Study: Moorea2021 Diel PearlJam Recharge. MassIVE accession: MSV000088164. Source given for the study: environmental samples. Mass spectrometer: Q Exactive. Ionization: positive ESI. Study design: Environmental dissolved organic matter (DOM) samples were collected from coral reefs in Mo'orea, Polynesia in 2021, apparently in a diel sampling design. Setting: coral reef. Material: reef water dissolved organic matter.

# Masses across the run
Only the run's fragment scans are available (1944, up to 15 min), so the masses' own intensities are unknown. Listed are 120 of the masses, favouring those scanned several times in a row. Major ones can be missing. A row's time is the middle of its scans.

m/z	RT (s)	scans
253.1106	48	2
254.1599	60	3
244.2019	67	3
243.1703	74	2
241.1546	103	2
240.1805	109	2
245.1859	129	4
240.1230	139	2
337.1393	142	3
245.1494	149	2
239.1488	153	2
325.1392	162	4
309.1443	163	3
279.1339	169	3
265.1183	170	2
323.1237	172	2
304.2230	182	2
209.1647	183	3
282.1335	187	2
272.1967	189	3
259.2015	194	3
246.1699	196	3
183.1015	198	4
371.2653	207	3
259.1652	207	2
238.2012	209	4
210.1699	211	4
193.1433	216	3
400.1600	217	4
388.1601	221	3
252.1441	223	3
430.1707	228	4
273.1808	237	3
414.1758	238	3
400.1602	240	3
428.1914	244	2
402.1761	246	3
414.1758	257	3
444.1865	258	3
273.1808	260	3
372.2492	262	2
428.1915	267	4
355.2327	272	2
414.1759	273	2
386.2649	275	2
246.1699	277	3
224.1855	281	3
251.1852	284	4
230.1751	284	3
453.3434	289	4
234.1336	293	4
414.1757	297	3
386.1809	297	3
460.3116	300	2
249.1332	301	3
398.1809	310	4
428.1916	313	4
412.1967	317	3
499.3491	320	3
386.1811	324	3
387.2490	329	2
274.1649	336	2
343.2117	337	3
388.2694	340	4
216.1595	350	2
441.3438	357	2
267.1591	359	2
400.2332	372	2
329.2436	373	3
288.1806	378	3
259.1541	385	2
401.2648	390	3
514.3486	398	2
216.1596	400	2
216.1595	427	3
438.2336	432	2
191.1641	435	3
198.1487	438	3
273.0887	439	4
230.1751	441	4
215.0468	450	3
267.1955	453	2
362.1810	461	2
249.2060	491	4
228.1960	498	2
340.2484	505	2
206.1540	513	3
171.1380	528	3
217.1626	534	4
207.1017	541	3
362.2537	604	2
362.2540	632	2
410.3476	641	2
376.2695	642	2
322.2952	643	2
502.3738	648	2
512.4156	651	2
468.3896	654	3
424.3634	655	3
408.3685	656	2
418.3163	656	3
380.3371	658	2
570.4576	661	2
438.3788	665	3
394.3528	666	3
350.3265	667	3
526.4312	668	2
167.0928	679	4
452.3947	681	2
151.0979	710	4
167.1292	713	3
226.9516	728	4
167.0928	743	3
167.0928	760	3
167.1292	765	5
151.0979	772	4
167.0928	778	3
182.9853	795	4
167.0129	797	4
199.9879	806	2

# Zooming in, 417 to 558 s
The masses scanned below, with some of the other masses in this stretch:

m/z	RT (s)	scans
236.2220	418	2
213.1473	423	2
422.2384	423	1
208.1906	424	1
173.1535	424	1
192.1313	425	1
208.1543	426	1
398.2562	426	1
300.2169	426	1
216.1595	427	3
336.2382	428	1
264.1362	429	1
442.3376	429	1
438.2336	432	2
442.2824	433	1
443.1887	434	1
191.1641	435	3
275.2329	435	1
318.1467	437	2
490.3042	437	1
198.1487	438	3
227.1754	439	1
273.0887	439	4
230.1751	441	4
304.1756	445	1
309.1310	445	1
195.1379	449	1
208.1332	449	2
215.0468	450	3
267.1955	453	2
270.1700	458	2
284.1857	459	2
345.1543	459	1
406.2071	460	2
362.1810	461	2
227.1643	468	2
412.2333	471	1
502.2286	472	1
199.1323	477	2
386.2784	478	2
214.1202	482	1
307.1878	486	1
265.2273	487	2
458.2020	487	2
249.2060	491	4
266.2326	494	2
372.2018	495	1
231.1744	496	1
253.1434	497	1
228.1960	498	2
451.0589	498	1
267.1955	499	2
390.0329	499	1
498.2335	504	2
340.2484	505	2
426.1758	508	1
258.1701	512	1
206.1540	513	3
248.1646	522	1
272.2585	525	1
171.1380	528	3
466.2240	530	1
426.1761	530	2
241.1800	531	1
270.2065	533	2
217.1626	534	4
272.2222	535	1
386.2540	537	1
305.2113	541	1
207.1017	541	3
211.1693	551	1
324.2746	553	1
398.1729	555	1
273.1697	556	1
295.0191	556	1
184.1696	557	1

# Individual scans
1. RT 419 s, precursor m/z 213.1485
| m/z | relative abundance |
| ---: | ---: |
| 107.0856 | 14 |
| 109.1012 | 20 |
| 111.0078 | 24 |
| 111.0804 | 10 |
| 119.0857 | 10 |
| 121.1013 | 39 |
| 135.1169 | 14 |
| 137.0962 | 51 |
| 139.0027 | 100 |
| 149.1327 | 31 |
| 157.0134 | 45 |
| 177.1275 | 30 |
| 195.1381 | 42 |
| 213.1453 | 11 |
Likely formula C12H20O3 ([M+H]+, ion C12H21O3+).
Peaks:
  107.0856 C8H11+ loss of C4H10O3
  109.1012 C8H13+ loss of C4H8O3
  111.0804 C7H11O+ loss of C5H10O2
  119.0857 C9H11+
  121.1013 C9H13+ loss of C3H8O3
  135.1169 C10H15+ loss of C2H6O3
  137.0962 C9H13O+ loss of C3H8O2
  149.1327 C11H17+ loss of CH2O2 + H2O
  177.1275 C12H17O+ loss of 2 H2O
  195.1381 C12H19O2+ loss of H2O

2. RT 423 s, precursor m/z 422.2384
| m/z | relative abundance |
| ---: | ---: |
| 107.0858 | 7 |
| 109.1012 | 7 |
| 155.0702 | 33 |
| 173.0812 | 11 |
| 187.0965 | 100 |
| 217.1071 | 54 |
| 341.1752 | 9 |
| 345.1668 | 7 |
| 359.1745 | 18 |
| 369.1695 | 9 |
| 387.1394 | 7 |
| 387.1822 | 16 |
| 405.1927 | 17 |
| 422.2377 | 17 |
Likely formula C19H32O9 ([M+NH4]+, ion C19H36NO9+). A better scan would help confirm this.
Peaks:
  107.0858 C8H11+
  109.1012 C8H13+
  155.0702 C8H11O3+
  173.0812 C8H13O4+
  187.0965 C9H15O4+
  217.1071 C10H17O5+
  422.2377 C19H36NO9+ precursor

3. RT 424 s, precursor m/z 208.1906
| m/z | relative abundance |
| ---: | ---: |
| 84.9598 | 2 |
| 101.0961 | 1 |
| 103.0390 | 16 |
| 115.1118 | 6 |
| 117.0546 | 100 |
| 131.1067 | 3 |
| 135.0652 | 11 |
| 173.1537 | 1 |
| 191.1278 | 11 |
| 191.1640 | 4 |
Likely formula C10H22O3 ([M+NH4]+, ion C10H26NO3+). Some main peaks are unassigned, so the spectrum may be mixed.

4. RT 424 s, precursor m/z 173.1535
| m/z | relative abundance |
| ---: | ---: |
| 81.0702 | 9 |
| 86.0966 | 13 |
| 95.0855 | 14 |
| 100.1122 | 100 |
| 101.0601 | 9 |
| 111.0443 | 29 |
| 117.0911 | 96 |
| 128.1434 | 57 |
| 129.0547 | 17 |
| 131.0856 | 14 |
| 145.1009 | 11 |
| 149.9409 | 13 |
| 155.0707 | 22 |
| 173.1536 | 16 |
Neutral losses: C4H8 to 117.0911. By mass alone: 128.1434 C8H18N+, 117.0911 C6H13O2+, 101.0601 C5H9O2+, 100.1122 C6H14N+. No formula scored well. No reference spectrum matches.

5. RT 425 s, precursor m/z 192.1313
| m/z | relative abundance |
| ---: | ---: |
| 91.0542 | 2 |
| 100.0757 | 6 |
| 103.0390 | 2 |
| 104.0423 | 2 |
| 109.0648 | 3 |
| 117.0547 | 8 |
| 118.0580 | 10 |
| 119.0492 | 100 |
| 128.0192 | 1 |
Ion formula C9H19O4+; adduct and structure open. The selected precursor is its M+1 isotope peak.

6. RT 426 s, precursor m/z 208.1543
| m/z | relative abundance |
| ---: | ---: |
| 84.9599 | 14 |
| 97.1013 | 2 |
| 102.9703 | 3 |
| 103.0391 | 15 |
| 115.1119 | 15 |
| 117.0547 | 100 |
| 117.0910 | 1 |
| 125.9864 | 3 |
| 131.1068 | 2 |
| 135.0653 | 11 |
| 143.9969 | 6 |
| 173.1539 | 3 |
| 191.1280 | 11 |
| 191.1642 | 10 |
Likely formula C9H18O4 ([M+NH4]+, ion C9H22NO4+). Some main peaks are unassigned, so the spectrum may be mixed.

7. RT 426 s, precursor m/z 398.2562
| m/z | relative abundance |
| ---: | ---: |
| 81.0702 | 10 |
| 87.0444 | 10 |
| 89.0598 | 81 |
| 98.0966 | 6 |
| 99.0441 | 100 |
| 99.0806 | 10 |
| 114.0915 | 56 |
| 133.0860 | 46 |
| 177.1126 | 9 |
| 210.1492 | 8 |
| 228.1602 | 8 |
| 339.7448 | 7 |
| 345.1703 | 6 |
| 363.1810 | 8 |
By mass alone: 133.0860 C6H13O3+, 114.0915 C6H12NO+, 99.0806 C6H11O+, 99.0441 C5H7O2+, 98.0966 C6H12N+, 89.0598 C4H9O2+, 87.0444 C4H7O2+, 81.0702 C6H9+. Commonly read as 133.0860 (polyethylene glycol unit), 89.0598 (polyethylene glycol unit), though other structures fit. No formula scored well. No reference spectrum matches.

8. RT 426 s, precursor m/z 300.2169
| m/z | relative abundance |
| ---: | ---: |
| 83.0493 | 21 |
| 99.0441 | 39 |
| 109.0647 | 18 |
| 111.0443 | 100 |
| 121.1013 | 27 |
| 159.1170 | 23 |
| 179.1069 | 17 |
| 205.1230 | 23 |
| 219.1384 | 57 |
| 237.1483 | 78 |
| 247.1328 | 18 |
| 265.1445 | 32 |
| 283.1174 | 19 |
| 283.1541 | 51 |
Likely formula C16H26O4 ([M+NH4]+, ion C16H30NO4+).
Peaks:
  83.0493 C5H7O+
  99.0441 C5H7O2+
  109.0647 C7H9O+ loss of C9H21NO3
  111.0443 C6H7O2+ loss of C10H23NO2
  121.1013 C9H13+ loss of C7H17NO4
  159.1170 C12H15+
  205.1230 C13H17O2+
  219.1384 C14H19O2+
  237.1483 C14H21O3+

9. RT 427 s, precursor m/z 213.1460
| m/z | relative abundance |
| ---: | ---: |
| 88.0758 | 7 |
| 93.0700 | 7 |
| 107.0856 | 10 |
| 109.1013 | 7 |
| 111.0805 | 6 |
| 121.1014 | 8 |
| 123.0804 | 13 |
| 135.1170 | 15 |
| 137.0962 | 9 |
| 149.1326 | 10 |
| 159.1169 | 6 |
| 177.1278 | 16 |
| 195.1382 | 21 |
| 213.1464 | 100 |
Best ion formula, uncertain: C10H22NaO3+. Another ion of the same compound would help confirm this.

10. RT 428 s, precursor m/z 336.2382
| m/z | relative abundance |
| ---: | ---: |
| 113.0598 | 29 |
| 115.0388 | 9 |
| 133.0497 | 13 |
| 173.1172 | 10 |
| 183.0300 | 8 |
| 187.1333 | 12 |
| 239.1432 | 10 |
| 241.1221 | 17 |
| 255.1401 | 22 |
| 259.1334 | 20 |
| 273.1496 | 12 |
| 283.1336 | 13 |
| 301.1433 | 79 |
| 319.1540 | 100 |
Best ion formula, uncertain: C16H34NO6+. A better scan would help confirm this. Some main peaks are unassigned, so the spectrum may be mixed.

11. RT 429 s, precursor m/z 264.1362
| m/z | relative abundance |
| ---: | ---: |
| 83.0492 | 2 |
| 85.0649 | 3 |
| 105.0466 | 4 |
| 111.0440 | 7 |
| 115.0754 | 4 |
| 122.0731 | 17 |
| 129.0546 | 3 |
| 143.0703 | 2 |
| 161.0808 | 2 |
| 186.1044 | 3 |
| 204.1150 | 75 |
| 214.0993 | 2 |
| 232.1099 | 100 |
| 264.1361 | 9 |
Best ion formula, uncertain: C12H23ClNO3+.
Peaks:
  111.0440 C6H7O2+
  122.0731 C5H13ClN+ loss of C7H10O3
  204.1150 C10H19ClNO+ loss of C2H4O2
  232.1099 C11H19ClNO2+ loss of CH4O
  264.1361 C12H23ClNO3+ precursor

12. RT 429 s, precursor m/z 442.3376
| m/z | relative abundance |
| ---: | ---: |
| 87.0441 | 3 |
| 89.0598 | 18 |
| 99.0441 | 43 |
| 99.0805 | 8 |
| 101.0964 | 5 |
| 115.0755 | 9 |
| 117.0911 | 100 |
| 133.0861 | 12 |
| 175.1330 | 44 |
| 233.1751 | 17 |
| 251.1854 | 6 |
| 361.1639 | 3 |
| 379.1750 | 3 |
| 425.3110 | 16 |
Tentatively PPG (7), CC(O)COC(C)COC(C)COC(C)COC(C)COC(C)COC(C)CO or a related isomer (C21H44O8, [M+NH4]+).
Peaks:
  89.0598 C4H9O2+
  99.0441 C5H7O2+
  99.0805 C6H11O+
  101.0964 C6H13O+
  115.0755 C6H11O2+
  117.0911 C6H13O2+
  133.0861 C6H13O3+
  175.1330 C9H19O3+
  233.1751 C12H25O4+
  251.1854 C12H27O5+ loss of C9H21NO3
  425.3110 C21H45O8+ loss of NH3
Possible structures for C21H44O8 [M+NH4]+ (probability):
  PPG (7), CC(O)COC(C)COC(C)COC(C)COC(C)COC(C)COC(C)CO: 0.08
  OCCCOCCCOCCCOCCCOCCCOCCCOCCCO: 0.03
  something else: 0.89

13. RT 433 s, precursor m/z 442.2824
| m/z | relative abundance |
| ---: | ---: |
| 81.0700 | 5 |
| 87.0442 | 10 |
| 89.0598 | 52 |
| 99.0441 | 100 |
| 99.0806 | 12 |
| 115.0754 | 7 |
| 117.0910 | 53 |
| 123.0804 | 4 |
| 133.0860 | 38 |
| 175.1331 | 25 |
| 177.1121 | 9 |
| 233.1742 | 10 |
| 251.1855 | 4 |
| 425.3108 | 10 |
By mass alone: 133.0860 C6H13O3+, 117.0910 C6H13O2+, 115.0754 C6H11O2+, 99.0806 C6H11O+, 99.0441 C5H7O2+, 89.0598 C4H9O2+, 87.0442 C4H7O2+, 81.0700 C6H9+. Commonly read as 133.0860 (polyethylene glycol unit), 89.0598 (polyethylene glycol unit), though other structures fit. No formula scored well. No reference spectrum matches.

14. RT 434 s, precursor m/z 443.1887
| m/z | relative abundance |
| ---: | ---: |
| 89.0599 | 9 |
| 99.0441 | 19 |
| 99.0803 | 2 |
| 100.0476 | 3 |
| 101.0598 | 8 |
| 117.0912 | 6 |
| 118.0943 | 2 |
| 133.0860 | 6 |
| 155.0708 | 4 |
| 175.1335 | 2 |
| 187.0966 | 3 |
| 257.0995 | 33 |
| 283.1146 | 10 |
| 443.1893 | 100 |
Likely formula C19H32O10 ([M+Na]+, ion C19H32NaO10+).
Peaks:
  89.0599 C4H9O2+
  99.0441 C5H7O2+
  99.0803 C6H11O+
  101.0598 C5H9O2+
  117.0912 C6H13O2+
  133.0860 C6H13O3+
  155.0708 C8H11O3+
  175.1335 C9H19O3+
  187.0966 C9H15O4+
  257.0995 C10H18NaO6+ loss of C9H14O4
  283.1146 C12H20NaO6+ loss of C7H12O4
  443.1893 C19H32NaO10+ precursor

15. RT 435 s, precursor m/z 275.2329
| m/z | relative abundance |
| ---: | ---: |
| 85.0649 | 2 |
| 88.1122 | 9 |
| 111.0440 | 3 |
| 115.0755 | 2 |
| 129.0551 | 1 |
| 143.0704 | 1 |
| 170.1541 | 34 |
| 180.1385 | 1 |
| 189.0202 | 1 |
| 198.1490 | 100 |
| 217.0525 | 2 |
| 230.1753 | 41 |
Best ion formula, uncertain: C14H31N2O3+.
Peaks:
  88.1122 C5H14N+ loss of C9H17NO3
  170.1541 C10H20NO+ loss of C4H11NO2
  198.1490 C11H20NO2+
  230.1753 C12H24NO3+ loss of C2H7N
Possible structures for C14H27NO3 [M+NH4]+ (probability):
  7-(heptylamino)-7-oxoheptanoic acid, CCCCCCCNC(=O)CCCCCC(=O)O: 0.42
  8-(hexylamino)-8-oxooctanoic acid, CCCCCCNC(=O)CCCCCCC(=O)O: 0.07
  something else: 0.51

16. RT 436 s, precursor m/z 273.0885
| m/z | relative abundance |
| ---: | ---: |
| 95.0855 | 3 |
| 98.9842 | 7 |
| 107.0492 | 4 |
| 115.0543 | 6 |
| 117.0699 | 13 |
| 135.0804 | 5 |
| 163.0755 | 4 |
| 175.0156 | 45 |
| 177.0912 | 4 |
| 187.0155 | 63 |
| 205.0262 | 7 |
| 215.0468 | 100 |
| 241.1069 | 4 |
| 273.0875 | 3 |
Best ion formula, uncertain: C12H18O5P+.
Peaks:
  98.9842 H4O4P+ loss of C12H14O
  115.0543 C9H7+
  117.0699 C9H9+ loss of C3H9O5P
  135.0804 C9H11O+ loss of C3H7O4P
  163.0755 C10H11O2+ loss of C2H7O3P
  175.0156 C6H8O4P+ loss of C6H10O
  177.0912 C11H13O2+ loss of CH5O3P
  187.0155 C7H8O4P+ loss of C5H10O
  205.0262 C7H10O5P+ loss of C5H8
  215.0468 C9H12O4P+ loss of C3H6O
  273.0875 C12H18O5P+ precursor

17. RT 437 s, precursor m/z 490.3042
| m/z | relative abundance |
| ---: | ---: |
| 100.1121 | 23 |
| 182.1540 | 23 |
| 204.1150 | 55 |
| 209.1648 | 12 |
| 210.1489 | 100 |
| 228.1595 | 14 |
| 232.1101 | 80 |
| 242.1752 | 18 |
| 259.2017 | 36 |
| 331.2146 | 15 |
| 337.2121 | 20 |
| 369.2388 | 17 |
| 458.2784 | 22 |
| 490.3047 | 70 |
Neutral losses: CH4O to 458.2784. By mass alone: 100.1121 C6H14N+. Ranked ion formulas (unconfirmed): C24H45ClN3O5+, score 0.13. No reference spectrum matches.

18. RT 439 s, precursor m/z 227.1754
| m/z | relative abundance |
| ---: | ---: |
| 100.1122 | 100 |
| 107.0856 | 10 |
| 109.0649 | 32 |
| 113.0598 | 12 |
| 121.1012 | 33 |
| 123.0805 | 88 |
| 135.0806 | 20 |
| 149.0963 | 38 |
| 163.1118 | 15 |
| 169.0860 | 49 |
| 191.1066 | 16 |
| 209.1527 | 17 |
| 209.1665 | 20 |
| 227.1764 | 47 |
Likely formula C12H22N2O2 ([M+H]+, ion C12H23N2O2+).
Peaks:
  100.1122 C6H14N+ loss of C6H9NO2
  107.0856 C8H11+ loss of C4H12N2O2
  109.0649 C7H9O+ loss of C5H14N2O
  113.0598 C6H9O2+ loss of C6H14N2
  121.1012 C9H13+ loss of C3H10N2O2
  123.0805 C8H11O+ loss of C4H12N2O
  135.0806 C9H11O+
  149.0963 C10H13O+
  163.1118 C11H15O+
  227.1764 C12H23N2O2+ precursor

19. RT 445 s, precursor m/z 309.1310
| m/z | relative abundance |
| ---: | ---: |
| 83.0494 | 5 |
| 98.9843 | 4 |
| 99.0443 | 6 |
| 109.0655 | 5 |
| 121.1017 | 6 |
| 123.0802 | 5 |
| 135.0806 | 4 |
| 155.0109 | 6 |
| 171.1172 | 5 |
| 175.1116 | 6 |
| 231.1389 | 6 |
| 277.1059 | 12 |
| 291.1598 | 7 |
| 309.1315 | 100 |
Best ion formula, uncertain: C14H22NaO6+.
Peaks:
  83.0494 C5H7O+
  99.0443 C5H7O2+
  109.0655 C7H9O+
  121.1017 C9H13+ loss of C5H9NaO6
  123.0802 C8H11O+ loss of C6H11NaO5
  135.0806 C9H11O+ loss of C5H11NaO5
  171.1172 C13H15+
  175.1116 C12H15O+
  309.1315 C14H22NaO6+ precursor
Possible structures for C14H22O6 [M+Na]+ (probability):
  (6-acetyloxy-3,6-dimethyl-2,7-dioxooctan-3-yl) acetate, CC(=O)OC(C)(CCC(C)(OC(C)=O)C(C)=O)C(C)=O: 0.10
  something else: 0.90

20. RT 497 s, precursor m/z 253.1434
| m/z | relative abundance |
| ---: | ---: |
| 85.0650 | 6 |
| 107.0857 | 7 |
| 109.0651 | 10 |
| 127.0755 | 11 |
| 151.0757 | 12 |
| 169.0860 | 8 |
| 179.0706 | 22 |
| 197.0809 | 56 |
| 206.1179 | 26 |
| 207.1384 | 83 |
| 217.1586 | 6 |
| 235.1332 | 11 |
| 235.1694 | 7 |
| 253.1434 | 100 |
Likely formula C14H20O4 ([M+H]+, ion C14H21O4+).
Peaks:
  85.0650 C5H9O+ loss of C9H12O3
  107.0857 C8H11+ loss of C6H10O4
  109.0651 C7H9O+ loss of C7H12O3
  127.0755 C7H11O2+ loss of C7H10O2
  151.0757 C9H11O2+ loss of C5H10O2
  169.0860 C9H13O3+ loss of C5H8O
  179.0706 C10H11O3+ loss of C4H10O
  197.0809 C10H13O4+ loss of C4H8
  207.1384 C13H19O2+ loss of CH2O2
  235.1332 C14H19O3+ loss of H2O
  253.1434 C14H21O4+ precursor

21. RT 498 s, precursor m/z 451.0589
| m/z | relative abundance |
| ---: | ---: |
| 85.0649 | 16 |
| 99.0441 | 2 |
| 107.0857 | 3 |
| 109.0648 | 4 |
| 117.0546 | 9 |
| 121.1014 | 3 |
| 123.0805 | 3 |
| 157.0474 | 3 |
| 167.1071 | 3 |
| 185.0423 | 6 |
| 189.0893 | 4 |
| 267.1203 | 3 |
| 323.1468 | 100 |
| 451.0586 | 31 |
By mass alone: 117.0546 C5H9O3+, 85.0649 C5H9O+. No formula scored well. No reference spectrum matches.

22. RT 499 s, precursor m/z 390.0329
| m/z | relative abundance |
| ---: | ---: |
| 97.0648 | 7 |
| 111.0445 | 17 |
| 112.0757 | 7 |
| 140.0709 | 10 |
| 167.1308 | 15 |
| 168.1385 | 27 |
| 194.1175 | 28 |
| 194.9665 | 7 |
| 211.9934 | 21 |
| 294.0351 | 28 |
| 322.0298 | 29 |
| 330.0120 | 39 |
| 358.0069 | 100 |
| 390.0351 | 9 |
Neutral losses: CH4O to 358.0069, C2H4O2 to 330.0120. By mass alone: 168.1385 C10H18NO+, 140.0709 C7H10NO2+, 112.0757 C6H10NO+, 111.0445 C6H7O2+, 97.0648 C6H9O+. Ranked ion formulas (unconfirmed): C16H18Cl2NO4S+, score 0.26. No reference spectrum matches.

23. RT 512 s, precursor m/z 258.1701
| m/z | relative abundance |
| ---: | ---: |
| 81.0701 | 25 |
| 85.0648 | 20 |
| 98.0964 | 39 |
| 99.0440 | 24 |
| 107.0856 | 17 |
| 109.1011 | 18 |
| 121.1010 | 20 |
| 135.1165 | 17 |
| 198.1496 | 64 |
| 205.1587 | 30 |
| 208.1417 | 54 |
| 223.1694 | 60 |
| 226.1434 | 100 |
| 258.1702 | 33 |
Likely formula C13H23NO4 ([M+H]+, ion C13H24NO4+).
Peaks:
  81.0701 C6H9+ loss of C7H15NO4
  85.0648 C5H9O+ loss of C8H15NO3
  98.0964 C6H12N+ loss of C7H12O4
  99.0440 C5H7O2+ loss of C8H17NO2
  107.0856 C8H11+ loss of C5H13NO4
  109.1011 C8H13+ loss of C5H11NO4
  121.1010 C9H13+ loss of C4H11NO4
  135.1165 C10H15+ loss of C3H9NO4
  198.1496 C11H20NO2+ loss of C2H4O2
  226.1434 C12H20NO3+ loss of CH4O
  258.1702 C13H24NO4+ precursor

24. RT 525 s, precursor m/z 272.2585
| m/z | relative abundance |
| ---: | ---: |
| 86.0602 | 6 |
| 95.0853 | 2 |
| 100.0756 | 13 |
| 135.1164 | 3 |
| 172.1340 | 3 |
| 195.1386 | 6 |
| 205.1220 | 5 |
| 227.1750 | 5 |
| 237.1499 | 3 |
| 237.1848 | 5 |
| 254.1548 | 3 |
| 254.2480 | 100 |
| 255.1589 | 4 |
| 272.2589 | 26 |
Likely formula C16H33NO2 ([M+H]+, ion C16H34NO2+).
Peaks:
  86.0602 C4H8NO+ loss of C12H26O
  100.0756 C5H10NO+ loss of C11H24O
  254.2480 C16H32NO+ loss of H2O
  272.2589 C16H34NO2+ precursor

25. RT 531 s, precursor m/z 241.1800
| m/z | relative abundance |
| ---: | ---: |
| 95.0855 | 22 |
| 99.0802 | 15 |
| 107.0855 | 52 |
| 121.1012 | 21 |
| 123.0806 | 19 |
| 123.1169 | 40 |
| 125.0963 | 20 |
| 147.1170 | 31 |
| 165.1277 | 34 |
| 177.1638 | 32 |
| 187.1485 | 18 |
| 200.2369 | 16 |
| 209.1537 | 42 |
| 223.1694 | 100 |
Likely formula C14H24O3 ([M+H]+, ion C14H25O3+).
Peaks:
  95.0855 C7H11+ loss of C7H14O3
  99.0802 C6H11O+ loss of C8H14O2
  107.0855 C8H11+ loss of C6H14O3
  121.1012 C9H13+ loss of C5H12O3
  123.0806 C8H11O+ loss of C6H14O2
  123.1169 C9H15+ loss of C5H10O3
  125.0963 C8H13O+ loss of C6H12O2
  147.1170 C11H15+
  165.1277 C11H17O+ loss of C3H8O2
  177.1638 C13H21+ loss of CH2O2 + H2O
  187.1485 C14H19+ loss of 3 H2O
  209.1537 C13H21O2+ loss of CH4O
  223.1694 C14H23O2+ loss of H2O

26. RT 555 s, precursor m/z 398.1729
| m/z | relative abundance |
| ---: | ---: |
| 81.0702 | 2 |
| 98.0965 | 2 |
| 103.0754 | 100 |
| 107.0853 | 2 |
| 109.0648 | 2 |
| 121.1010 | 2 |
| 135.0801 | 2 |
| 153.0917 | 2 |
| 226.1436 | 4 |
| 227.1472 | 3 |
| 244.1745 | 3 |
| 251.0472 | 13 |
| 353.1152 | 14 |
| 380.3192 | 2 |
Neutral losses: C2H7N to 353.1152. By mass alone: 103.0754 C5H11O2+. Ranked ion formulas (unconfirmed): C19H29NO6P+, score 0.21. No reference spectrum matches.

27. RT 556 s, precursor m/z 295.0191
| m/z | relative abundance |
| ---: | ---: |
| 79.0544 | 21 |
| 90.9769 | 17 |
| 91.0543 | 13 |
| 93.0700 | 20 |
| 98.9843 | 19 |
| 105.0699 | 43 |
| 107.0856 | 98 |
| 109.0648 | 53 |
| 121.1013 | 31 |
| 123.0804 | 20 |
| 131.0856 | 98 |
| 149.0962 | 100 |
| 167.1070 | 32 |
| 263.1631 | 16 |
By mass alone: 93.0700 C7H9+, 91.0543 C7H7+, 79.0544 C6H7+. No formula scored well. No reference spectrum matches.

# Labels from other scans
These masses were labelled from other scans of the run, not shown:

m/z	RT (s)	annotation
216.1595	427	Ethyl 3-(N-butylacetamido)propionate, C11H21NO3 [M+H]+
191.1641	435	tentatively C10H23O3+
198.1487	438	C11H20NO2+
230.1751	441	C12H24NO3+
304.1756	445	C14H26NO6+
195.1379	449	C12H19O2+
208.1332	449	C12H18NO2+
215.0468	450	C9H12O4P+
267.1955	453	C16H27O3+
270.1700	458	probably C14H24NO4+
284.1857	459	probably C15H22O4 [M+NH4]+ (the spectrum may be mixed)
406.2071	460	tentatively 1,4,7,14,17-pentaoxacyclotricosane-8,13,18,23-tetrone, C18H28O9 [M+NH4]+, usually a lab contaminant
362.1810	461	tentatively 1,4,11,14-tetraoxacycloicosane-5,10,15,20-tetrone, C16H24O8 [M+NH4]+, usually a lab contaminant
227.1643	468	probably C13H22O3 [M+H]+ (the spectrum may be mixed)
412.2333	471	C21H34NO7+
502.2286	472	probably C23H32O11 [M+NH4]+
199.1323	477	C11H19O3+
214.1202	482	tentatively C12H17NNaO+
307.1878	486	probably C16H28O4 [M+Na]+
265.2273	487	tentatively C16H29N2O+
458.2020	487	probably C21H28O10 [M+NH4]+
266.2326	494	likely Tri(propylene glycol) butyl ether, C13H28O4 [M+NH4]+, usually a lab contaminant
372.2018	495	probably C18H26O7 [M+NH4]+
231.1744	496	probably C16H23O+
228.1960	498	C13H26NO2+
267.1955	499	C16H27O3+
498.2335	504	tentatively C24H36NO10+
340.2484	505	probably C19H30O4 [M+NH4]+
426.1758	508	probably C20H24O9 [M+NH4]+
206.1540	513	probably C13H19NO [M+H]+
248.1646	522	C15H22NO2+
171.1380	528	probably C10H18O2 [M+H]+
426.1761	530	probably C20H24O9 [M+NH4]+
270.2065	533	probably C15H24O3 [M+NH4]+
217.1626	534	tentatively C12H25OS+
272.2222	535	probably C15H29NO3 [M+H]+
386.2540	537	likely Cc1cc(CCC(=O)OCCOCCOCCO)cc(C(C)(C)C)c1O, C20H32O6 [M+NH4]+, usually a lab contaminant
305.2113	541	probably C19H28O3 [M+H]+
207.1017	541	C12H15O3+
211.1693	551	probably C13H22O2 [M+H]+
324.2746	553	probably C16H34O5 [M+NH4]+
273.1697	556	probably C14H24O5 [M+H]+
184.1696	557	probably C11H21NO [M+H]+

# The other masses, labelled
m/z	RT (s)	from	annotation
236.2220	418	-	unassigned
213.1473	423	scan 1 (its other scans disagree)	probably C12H20O3 [M+H]+
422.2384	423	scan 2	probably C19H32O9 [M+NH4]+
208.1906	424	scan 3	probably C10H22O3 [M+NH4]+ (the spectrum may be mixed)
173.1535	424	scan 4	unassigned
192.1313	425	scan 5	perhaps an isotope peak of C9H19O4+
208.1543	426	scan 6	probably C9H18O4 [M+NH4]+ (the spectrum may be mixed)
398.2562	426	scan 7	unassigned
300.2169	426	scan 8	probably C16H26O4 [M+NH4]+
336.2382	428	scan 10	tentatively C16H34NO6+ (the spectrum may be mixed)
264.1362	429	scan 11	tentatively C12H23ClNO3+
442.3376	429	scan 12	tentatively PPG (7) or an isomer, C21H44O8 [M+NH4]+, usually a lab contaminant
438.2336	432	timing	probably [M+NH4]+ of the molecule that gives 443.1887 (C19H32O10)
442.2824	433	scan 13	unassigned
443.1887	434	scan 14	probably C19H32O10 [M+Na]+
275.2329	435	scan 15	tentatively C14H31N2O3+
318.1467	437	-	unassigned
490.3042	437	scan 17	unassigned
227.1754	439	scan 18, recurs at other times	probably C12H22N2O2 [M+H]+ (perhaps background, or a peak's tail)
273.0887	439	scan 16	tentatively C12H18O5P+
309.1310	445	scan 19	tentatively C14H22NaO6+
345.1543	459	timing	probably [M+H]+ of the molecule that gives 362.1810 (C16H24O8), usually a lab contaminant
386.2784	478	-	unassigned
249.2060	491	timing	probably [M+H]+ of the molecule that gives 266.2326 (likely Tri(propylene glycol) butyl ether), usually a lab contaminant
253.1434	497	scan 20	probably C14H20O4 [M+H]+
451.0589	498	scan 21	unassigned
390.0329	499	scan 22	unassigned
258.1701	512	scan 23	probably C13H23NO4 [M+H]+
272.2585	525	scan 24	probably C16H33NO2 [M+H]+
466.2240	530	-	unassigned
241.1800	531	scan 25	probably C14H24O3 [M+H]+
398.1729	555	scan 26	unassigned
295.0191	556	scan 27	unassigned

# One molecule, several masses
- At 434 s, 2 masses probably come from one molecule, C19H32O10: 443.1887 [M+Na]+ and 438.2336 [M+NH4]+.
- At 461 s, 2 masses probably come from one molecule, tentatively 1,4,11,14-tetraoxacycloicosane-5,10,15,20-tetrone (C16H24O8), usually a lab contaminant: 362.1810 [M+NH4]+ and 345.1543 [M+H]+.
- At 494 s, 2 masses probably come from one molecule, likely Tri(propylene glycol) butyl ether (C13H28O4), usually a lab contaminant: 266.2326 [M+NH4]+ and 249.2060 [M+H]+.